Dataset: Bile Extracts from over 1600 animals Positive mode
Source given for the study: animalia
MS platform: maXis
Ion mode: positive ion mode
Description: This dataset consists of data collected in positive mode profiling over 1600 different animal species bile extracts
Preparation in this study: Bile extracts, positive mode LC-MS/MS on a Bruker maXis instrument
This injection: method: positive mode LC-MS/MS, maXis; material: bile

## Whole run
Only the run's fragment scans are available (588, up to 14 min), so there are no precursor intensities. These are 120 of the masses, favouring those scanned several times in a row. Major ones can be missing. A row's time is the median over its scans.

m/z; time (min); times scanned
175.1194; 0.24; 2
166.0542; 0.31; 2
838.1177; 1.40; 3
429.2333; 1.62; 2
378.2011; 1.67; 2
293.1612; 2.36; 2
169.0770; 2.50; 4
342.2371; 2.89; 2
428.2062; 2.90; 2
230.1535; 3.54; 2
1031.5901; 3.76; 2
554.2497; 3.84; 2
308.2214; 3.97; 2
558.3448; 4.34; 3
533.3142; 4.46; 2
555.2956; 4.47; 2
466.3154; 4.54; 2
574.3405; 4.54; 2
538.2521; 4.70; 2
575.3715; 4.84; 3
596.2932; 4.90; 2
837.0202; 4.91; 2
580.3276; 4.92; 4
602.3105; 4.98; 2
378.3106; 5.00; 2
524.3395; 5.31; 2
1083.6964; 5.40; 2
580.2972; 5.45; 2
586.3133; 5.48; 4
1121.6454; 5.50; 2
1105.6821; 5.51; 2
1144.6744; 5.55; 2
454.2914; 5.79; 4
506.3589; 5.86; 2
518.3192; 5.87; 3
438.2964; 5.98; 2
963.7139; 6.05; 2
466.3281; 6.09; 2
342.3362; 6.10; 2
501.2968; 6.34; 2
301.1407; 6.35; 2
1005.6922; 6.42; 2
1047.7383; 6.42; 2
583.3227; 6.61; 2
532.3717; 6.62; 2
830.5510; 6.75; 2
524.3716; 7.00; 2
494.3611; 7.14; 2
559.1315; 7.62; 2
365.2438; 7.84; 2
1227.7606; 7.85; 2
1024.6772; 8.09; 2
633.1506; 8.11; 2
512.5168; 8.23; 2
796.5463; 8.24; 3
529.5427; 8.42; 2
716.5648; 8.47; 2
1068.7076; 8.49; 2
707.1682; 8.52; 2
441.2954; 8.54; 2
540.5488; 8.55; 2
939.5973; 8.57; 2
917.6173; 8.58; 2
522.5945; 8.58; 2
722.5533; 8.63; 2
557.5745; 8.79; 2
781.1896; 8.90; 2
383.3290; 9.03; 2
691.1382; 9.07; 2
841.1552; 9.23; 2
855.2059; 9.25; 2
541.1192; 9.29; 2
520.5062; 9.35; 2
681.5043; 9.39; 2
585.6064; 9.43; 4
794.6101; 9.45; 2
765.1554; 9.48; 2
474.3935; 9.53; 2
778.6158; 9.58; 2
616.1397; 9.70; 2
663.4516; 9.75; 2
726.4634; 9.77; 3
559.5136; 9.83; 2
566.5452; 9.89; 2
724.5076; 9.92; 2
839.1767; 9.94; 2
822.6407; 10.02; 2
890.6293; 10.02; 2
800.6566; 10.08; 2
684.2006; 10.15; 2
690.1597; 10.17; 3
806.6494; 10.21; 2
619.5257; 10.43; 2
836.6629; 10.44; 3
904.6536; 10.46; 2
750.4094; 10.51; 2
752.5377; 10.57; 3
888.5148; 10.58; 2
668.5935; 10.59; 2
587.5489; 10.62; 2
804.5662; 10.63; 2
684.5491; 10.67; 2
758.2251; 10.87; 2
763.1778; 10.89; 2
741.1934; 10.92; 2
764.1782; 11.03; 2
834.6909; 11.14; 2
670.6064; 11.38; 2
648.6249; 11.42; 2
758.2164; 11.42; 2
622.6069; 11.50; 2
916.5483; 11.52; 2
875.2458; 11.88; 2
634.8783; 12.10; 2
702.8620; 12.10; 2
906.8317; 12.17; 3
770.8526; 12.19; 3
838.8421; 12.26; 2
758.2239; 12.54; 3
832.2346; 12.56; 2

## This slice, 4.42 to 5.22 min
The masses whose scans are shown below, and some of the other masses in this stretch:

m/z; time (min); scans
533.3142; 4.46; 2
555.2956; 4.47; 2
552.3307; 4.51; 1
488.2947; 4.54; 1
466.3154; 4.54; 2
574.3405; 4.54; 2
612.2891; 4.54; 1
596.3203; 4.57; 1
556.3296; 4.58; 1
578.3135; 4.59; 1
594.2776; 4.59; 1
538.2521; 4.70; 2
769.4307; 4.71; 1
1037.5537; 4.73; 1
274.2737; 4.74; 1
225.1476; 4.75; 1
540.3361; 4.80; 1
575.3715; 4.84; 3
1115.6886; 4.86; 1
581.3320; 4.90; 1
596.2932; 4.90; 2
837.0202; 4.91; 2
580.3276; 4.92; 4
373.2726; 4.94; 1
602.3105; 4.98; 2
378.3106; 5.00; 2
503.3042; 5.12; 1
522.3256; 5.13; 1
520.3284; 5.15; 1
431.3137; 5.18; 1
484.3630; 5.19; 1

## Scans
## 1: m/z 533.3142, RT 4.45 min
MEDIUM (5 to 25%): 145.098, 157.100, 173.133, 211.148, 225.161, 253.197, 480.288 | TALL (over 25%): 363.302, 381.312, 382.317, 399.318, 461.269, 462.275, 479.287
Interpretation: [M+H]+ of C27H48O8S; a weak lead is 5b-Cyprinol sulfate, CC(CCCC(CO)COS(=O)(=O)O)C1CCC2C3C(O)CC4CC(O)CCC4(C)C3CC(O)C12C or something close to it. Estimated probability 0.64. Class: Steroids and steroid derivatives.
Peak formulas, by exact mass: 157.100 C12H13+; 173.133 C13H17+; 211.148 C16H19+; 461.269 C27H41O4S+; 479.287 C27H43O5S+ loss of 3 H2O

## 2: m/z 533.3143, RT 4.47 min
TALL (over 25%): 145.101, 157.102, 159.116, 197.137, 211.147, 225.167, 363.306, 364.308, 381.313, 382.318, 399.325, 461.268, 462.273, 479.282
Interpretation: [M+H]+ of C27H48O8S; a weak lead is 5b-Cyprinol sulfate, CC(CCCC(CO)COS(=O)(=O)O)C1CCC2C3C(O)CC4CC(O)CCC4(C)C3CC(O)C12C or something close to it. Estimated probability 0.63. Class: Steroids and steroid derivatives.
Peak formulas, by exact mass: 145.101 C11H13+; 157.102 C12H13+; 159.116 C12H15+; 197.137 C12H21S+; 211.147 C16H19+; 225.167 C14H25S+; 363.306 C24H43S+; 461.268 C27H41O4S+; 479.282 C27H43O5S+ loss of 3 H2O

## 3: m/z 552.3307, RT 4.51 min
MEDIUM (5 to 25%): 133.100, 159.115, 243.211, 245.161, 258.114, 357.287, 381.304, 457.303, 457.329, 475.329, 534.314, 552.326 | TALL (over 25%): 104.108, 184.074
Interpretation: A weak lead: LPC 18:2;O2, C26H50NO9P, [M+H]+. This scan alone may not settle the call. Estimated probability 0.69.
Peak formulas, by exact mass: 104.108 C5H14NO+; 133.100 C10H13+; 184.074 C5H15NO4P+; 243.211 C18H27+; 258.114 C15H16NO3+; 381.304 C23H41O4+; 552.326 precursor

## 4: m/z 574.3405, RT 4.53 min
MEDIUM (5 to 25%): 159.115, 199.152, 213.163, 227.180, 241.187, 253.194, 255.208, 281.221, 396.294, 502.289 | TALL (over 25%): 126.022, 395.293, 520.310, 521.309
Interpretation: Ion C29H52NO8S+, likely [M+H]+ of C29H51NO8S; structure open. Estimated probability 0.83. Class: Steroids and steroid derivatives.
Peak formulas, by exact mass: 126.022 C2H8NO3S+; 199.152 C12H23S+; 213.163 C16H21+; 227.180 C17H23+; 253.194 C19H25+; 395.293 C27H39O2+; 502.289 C25H44NO7S+ loss of C4H8O; 520.310 C29H46NO5S+ loss of 3 H2O
Candidates for C29H51NO8S [M+H]+, with the chance of each: CC(CCCC(C)C1CC(O)C2C3CC(O)C4(O)CC(O)CCC4(C)C3CCC12C)C(=O)NCCS(=O)(=O)O, p=6%; CC(CCCC(CO)C(=O)NCCS(=O)(=O)O)C1CCC2C3C(O)CC4CC(O)CCC4(C)C3CC(O)C12C (in silico), p=6%; other, p=88%

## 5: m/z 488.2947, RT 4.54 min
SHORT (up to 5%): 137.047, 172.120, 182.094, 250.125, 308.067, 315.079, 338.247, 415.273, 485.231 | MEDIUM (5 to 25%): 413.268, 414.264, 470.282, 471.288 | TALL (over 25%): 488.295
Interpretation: Ion C26H43NNaO6+, likely [M+Na]+ of C26H43NO6; structure open. Estimated probability 0.71. Class: Steroids and steroid derivatives.
Peak formulas, by exact mass: 182.094 C11H13NNa+; 250.125 C17H16NO+; 413.268 C24H38NaO4+ loss of C2H5NO2; 488.295 precursor
Candidates for C26H43NO6 [M+Na]+, with the chance of each: glycocholic acid, CC(CCC(=O)NCC(=O)O)C1CCC2C3C(O)CC4CC(O)CCC4(C)C3CC(O)C12C, p=9%; CC(CCC(=O)O)C1CCC2C3C(O)CC4CC(OC(=O)CN)CCC4(C)C3CC(O)C12C, p=6%; CC(CCC(=O)NCC(=O)O)C1CCC2C3(O)CCC4CC(O)CCC4(C)C3CC(O)C12C, p=4%; CC(CCC(=O)NCC(=O)O)C1CCC2C3CC(O)C4CC(O)CCC4(C)C3CC(O)C12C, p=3%; other, p=78%

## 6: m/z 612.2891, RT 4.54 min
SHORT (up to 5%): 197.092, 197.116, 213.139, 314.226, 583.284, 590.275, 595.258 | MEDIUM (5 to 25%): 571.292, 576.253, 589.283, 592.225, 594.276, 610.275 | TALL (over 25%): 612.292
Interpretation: Formula candidates: C32H42N3O9+, score 0.19.

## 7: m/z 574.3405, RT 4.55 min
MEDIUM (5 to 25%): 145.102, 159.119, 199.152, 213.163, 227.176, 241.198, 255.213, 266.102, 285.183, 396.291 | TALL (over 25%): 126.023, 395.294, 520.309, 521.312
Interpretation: Ion C29H52NO8S+, likely [M+H]+ of C29H51NO8S; structure open. Estimated probability 0.85. Class: Steroids and steroid derivatives.
Peak formulas, by exact mass: 126.023 C2H8NO3S+; 145.102 C11H13+; 159.119 C12H15+; 199.152 C12H23S+; 213.163 C16H21+; 285.183 C19H25O2+; 395.294 C27H39O2+; 520.309 C29H46NO5S+ loss of 3 H2O
Candidates for C29H51NO8S [M+H]+, with the chance of each: CC(CCCC(C)C1CC(O)C2C3CC(O)C4(O)CC(O)CCC4(C)C3CCC12C)C(=O)NCCS(=O)(=O)O, p=6%; CC(CCCC(CO)C(=O)NCCS(=O)(=O)O)C1CCC2C3C(O)CC4CC(O)CCC4(C)C3CC(O)C12C (in silico), p=6%; other, p=88%

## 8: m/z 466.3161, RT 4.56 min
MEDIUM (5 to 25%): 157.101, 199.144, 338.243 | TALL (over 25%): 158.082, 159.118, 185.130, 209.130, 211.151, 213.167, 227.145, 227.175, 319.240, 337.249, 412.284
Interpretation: Appears at about the same time as scan 5, and the two masses fit one molecule, C26H43NO6, as [M+Na]+ there and [M+H]+ here. [M+H]+ of C26H43NO6. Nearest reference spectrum glycocholic acid, CC(CCC(=O)NCC(=O)O)C1CCC2C3C(O)CC4CC(O)CCC4(C)C3CC(O)C12C; the fit is partial, so an isomer is as likely. Compound class: Steroids and steroid derivatives.
Peak formulas, by exact mass: 157.101 C12H13+; 158.082 C7H12NO3+; 159.118 C12H15+; 227.145 C16H19O+; 319.240 C24H31+; 412.284 C26H38NO3+ loss of 3 H2O

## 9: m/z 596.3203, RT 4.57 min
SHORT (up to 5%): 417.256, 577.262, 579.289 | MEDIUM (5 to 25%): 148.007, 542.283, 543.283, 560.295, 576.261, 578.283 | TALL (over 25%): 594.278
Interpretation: Elutes with scan 4, and the two masses fit one molecule, C29H51NO8S, as [M+H]+ there and [M+Na]+ here. The ion is then C29H51NNaO8S+.

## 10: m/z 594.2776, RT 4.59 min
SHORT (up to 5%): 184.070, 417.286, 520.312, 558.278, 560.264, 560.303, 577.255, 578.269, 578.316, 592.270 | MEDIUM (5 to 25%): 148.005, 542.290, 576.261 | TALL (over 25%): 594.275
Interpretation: Neutral losses: NH3 to 577.255.

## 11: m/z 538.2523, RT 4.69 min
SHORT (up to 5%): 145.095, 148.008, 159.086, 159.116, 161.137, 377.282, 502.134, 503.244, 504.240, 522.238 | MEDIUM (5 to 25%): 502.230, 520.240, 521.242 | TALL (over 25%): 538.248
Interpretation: Neutral losses: H2O to 520.240, 2 H2O to 502.230.

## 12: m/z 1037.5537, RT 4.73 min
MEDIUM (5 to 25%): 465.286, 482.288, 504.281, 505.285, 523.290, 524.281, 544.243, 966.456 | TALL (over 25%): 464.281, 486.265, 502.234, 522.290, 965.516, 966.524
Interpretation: Ion formula probably C52H90KN2O12S2+. Another ion of the same compound would help confirm this. Estimated probability 0.69.
Peak formulas, by exact mass: 966.524 C49H85KNO11S2+ loss of C3H5NO

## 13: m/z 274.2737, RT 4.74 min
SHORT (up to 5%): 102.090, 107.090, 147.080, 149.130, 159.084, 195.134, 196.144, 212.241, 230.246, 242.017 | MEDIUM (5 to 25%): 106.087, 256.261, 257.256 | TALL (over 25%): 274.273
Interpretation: Composition C16H36NO2+; not identified further. Estimated probability 0.92.
Peak formulas, by exact mass: 102.090 C5H12NO+; 106.087 C4H12NO2+; 230.246 C14H32NO+ loss of C2H4O; 256.261 C16H34NO+ loss of H2O; 274.273 precursor
Candidates, with the chance of each: Palmitic acid, CCCCCCCCCCCCCCCC(=O)O as [M+NH4]+, p=23%; Lauryldiethanolamine, CCCCCCCCCCCCN(CCO)CCO as [M+H]+, p=9%; other, p=68%

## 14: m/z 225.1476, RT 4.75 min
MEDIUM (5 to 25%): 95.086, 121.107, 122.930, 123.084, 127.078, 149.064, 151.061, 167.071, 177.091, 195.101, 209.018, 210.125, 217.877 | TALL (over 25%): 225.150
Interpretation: Ion C13H21O3+, likely [M+H]+ of C13H20O3; structure open. This scan alone may not settle the call. Estimated probability 0.92.
Peak formulas, by exact mass: 95.086 C7H11+; 167.071 C9H11O3+ loss of C4H10; 177.091 C11H13O2+; 195.101 C11H15O3+ loss of C2H6; 225.150 precursor

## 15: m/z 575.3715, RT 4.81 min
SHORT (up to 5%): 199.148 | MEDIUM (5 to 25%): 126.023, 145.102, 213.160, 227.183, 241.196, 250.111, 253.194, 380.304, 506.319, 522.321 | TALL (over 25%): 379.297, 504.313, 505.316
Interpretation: Ion C29H55N2O7S+, likely [M+NH4]+ of C29H51NO7S; structure open. Estimated probability 0.98. Class: Steroids and steroid derivatives.
Peak formulas, by exact mass: 126.023 C2H8NO3S+; 145.102 C11H13+; 199.148 C15H19+; 213.160 C11H21N2O2+; 227.183 C14H27S+; 250.111 C10H20NO4S+; 504.313 C29H46NO4S+; 522.321 C29H48NO5S+ loss of 2 H2O + NH3
Candidates for C29H51NO7S [M+NH4]+, with the chance of each: CC(CCCC(C)C1CCC2C3C(O)CC4CC(O)CCC4(C)C3CC(O)C12C)C(=O)NCCS(=O)(=O)O, p=47%; other, p=53%

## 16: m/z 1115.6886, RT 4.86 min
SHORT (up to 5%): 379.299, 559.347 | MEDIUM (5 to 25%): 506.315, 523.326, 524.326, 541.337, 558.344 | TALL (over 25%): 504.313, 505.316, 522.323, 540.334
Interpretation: Comes out with scan 15, and the two masses fit one molecule, C29H51NO7S, as [M+NH4]+ there and [2M+H]+ here. That would make the ion C58H103N2O14S2+.

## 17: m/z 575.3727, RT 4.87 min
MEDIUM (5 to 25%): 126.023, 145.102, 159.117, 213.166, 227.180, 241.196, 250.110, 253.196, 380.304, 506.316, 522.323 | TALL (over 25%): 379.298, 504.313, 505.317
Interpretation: Ion C29H55N2O7S+, likely [M+NH4]+ of C29H51NO7S; structure open. Estimated probability 0.98. Class: Steroids and steroid derivatives.
Peak formulas, by exact mass: 126.023 C2H8NO3S+; 145.102 C11H13+; 159.117 C12H15+; 227.180 C17H23+; 253.196 C19H25+; 504.313 C29H46NO4S+; 522.323 C29H48NO5S+ loss of 2 H2O + NH3
Candidates for C29H51NO7S [M+NH4]+, with the chance of each: CC(CCCC(C)C1CCC2C3C(O)CC4CC(O)CCC4(C)C3CC(O)C12C)C(=O)NCCS(=O)(=O)O, p=47%; other, p=53%

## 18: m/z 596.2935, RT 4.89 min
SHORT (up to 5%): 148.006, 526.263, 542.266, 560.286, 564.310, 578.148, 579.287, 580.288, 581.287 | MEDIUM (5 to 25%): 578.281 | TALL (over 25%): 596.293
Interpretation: Neutral losses: 3 H2O to 542.266. Formula candidates: C37H43NO4P+, score 0.13.

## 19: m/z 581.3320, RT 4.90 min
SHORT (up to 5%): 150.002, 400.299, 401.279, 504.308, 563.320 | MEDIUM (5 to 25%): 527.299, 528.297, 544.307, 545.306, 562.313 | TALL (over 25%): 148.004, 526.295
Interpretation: Ion C29H51NNaO7S+, likely [M+Na]+ of C29H51NO7S; structure open. The selected precursor is its M+1 isotope peak. Estimated probability 0.73.

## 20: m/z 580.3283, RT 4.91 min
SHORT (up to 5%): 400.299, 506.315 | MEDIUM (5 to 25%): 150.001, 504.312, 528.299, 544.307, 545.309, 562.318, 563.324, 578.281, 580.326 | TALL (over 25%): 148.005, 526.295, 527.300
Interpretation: Comes out with scan 15, and the two masses fit one molecule, C29H51NO7S, as [M+NH4]+ there and [M+Na]+ here. The ion is then C29H51NNaO7S+.
Peak formulas, by exact mass: 562.318 C29H49NNaO6S+ loss of H2O; 580.326 precursor

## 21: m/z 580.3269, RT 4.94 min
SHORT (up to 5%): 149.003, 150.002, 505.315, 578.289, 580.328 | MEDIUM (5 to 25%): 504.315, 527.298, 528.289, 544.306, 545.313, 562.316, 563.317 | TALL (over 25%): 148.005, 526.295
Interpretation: Comes out with scan 15, and the two masses fit one molecule, C29H51NO7S, as [M+NH4]+ there and [M+Na]+ here. So this ion is probably C29H51NNaO7S+.
Peak formulas, by exact mass: 149.003 C6H6NaOS+; 562.316 C29H49NNaO6S+ loss of H2O; 580.328 precursor

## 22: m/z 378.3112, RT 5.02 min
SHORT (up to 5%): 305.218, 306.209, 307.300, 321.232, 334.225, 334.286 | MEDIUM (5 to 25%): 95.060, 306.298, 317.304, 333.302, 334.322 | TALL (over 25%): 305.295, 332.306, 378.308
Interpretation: Ion C22H40N3O2+, likely [M+H]+ of C22H39N3O2; structure open. Estimated probability 0.93. Class: Carboxylic acids and derivatives.
Peak formulas, by exact mass: 95.060 C5H7N2+; 305.295 C20H37N2+ loss of C2H3NO2; 332.306 C21H38N3+ loss of CH2O2; 334.286 C20H36N3O+ loss of C2H4O; 334.322 C21H40N3+ loss of CO2; 378.308 precursor
Candidates for C22H39N3O2 [M+H]+, with the chance of each: CCCCCCCCCCCCCCCC1NC(C(=O)O)Cc2[nH]cnc21 (in silico), p=19%; other, p=81%

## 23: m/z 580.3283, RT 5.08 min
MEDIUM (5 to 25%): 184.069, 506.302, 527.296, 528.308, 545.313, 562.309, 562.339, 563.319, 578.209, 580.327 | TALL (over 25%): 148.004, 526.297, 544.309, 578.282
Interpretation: This mass peaks at the same time as that of scan 15, and the two masses fit one molecule, C29H51NO7S, as [M+NH4]+ there and [M+Na]+ here. That would make the ion C29H51NNaO7S+.

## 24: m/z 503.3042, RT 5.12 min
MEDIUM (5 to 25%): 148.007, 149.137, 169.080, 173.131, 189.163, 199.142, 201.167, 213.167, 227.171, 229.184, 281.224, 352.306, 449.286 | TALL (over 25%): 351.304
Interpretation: Composition C26H47O7S+; not identified further. This scan alone may not settle the call. Some main peaks are unassigned, so the spectrum may be mixed.

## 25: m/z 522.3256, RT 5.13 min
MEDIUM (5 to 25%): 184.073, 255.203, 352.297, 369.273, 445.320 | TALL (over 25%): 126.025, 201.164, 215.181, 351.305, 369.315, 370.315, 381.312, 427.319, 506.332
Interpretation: Ion formula probably C29H48NO5S+. Estimated probability 0.88. Class: Steroids and steroid derivatives. This scan alone may not settle the call.
Peak formulas, by exact mass: 201.164 C15H21+; 369.315 C26H41O+; 381.312 C27H41O+; 427.319 C28H43O3+ loss of CH5NO2S

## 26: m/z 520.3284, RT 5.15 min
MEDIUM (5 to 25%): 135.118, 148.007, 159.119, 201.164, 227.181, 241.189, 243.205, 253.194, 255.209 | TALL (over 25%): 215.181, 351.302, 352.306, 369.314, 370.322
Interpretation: Ion formula probably C26H50NO7S+. Estimated probability 0.60.
Peak formulas, by exact mass: 135.118 C10H15+; 159.119 C9H19S+; 201.164 C15H21+; 227.181 C17H23+; 253.194 C19H25+; 255.209 C19H27+

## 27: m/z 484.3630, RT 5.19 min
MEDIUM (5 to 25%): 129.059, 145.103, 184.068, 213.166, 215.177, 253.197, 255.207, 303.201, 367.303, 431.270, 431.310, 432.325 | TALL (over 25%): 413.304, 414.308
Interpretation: [M+NH4]+ of C27H46O6; a weak lead is CC(CCCC(CO)C(=O)O)C1CCC2C3C(O)CC4CC(O)CCC4(C)C3CC(O)C12C or something close to it. Estimated probability 0.61. Class: Steroids and steroid derivatives.
Peak formulas, by exact mass: 213.166 C16H21+; 253.197 C19H25+; 367.303 C26H39O+; 413.304 C27H41O3+
Candidates for C27H46O6 [M+NH4]+, with the chance of each: CC(CCCC(CO)C(=O)O)C1CCC2C3C(O)CC4CC(O)CCC4(C)C3CC(O)C12C, p=22%; CC(CCC(O)C(C)C(=O)O)C1CCC2C3C(O)CC4CC(O)CCC4(C)C3CC(O)C12C, p=13%; COCCOC(=O)CCC(C)C1CCC2C3C(O)CC4CC(O)CCC4(C)C3CC(O)C12C, p=7%; CC(CC(O)CC(C)C1CCC2C3C(O)CC4CC(O)CCC4(C)C3CC(O)C12C)C(=O)O, p=6%; CC(CCCC(C)C1CCC2C3C(O)C(O)C4CC(O)CCC4(C)C3CC(O)C12C)C(=O)O, p=4%; other, p=48%

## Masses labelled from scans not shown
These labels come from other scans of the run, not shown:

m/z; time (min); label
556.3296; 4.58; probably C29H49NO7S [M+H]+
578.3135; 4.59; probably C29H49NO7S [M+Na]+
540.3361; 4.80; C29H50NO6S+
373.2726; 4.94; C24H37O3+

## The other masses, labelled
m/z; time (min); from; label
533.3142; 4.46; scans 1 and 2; tentatively 5b-Cyprinol sulfate or an isomer, C27H48O8S [M+H]+
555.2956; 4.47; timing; probably [M+Na]+ of the molecule that gives 533.3142 (tentatively 5b-Cyprinol sulfate or an isomer)
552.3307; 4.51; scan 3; tentatively LPC 18:2;O2, C26H50NO9P [M+H]+
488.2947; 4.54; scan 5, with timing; probably [M+Na]+ of the molecule that gives 466.3154 (tentatively glycocholic acid or an isomer)
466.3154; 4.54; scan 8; tentatively glycocholic acid or an isomer, C26H43NO6 [M+H]+
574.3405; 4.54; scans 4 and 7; probably C29H51NO8S [M+H]+
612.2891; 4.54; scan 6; no label
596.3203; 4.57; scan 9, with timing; probably [M+Na]+ of the molecule that gives 574.3405 (C29H51NO8S)
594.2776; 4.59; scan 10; no label
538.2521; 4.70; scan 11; no label
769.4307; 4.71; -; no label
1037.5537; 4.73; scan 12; tentatively C52H90KN2O12S2+
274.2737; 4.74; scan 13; C16H36NO2+
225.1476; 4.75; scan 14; probably C13H20O3 [M+H]+
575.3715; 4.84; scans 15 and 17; probably C29H51NO7S [M+NH4]+
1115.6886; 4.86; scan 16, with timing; probably [2M+H]+ of the molecule that gives 575.3715 (C29H51NO7S)
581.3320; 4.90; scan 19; perhaps an isotope peak of C29H51NNaO7S+
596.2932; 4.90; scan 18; no label
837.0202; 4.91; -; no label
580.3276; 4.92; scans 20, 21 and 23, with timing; probably [M+Na]+ of the molecule that gives 575.3715 (C29H51NO7S)
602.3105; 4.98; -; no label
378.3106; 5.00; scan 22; probably C22H39N3O2 [M+H]+
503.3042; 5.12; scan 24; probably C26H47O7S+ (the spectrum may be mixed)
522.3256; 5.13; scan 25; tentatively C29H48NO5S+
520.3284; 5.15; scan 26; tentatively C26H50NO7S+
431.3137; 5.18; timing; probably [M+H-2H2O]+ of the molecule that gives 484.3630 (C27H46O6)
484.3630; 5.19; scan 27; tentatively CC(CCCC(CO)C(=O)O)C1CCC2C3C(O)CC4CC(O)CCC4(C)C3CC(O)C12C or an isomer, C27H46O6 [M+NH4]+

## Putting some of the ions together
- At 4.46 min, 2 masses probably come from one molecule, tentatively 5b-Cyprinol sulfate or an isomer (C27H48O8S): 533.3142 [M+H]+ and 555.2956 [M+Na]+.
- At 4.54 min, 2 masses probably come from one molecule, tentatively glycocholic acid or an isomer (C26H43NO6): 466.3154 [M+H]+ and 488.2947 [M+Na]+.
- At 4.54 min, 2 masses probably come from one molecule, C29H51NO8S: 574.3405 [M+H]+ and 596.3203 [M+Na]+.
- At 4.84 min, 3 masses probably come from one molecule, C29H51NO7S: 575.3715 [M+NH4]+, 580.3276 [M+Na]+ and 1115.6886 [2M+H]+.
- At 5.19 min, 2 masses probably come from one molecule, tentatively CC(CCCC(CO)C(=O)O)C1CCC2C3C(O)CC4CC(O)CCC4(C)C3CC(O)C12C or an isomer (C27H46O6): 484.3630 [M+NH4]+ and 431.3137 [M+H-2H2O]+.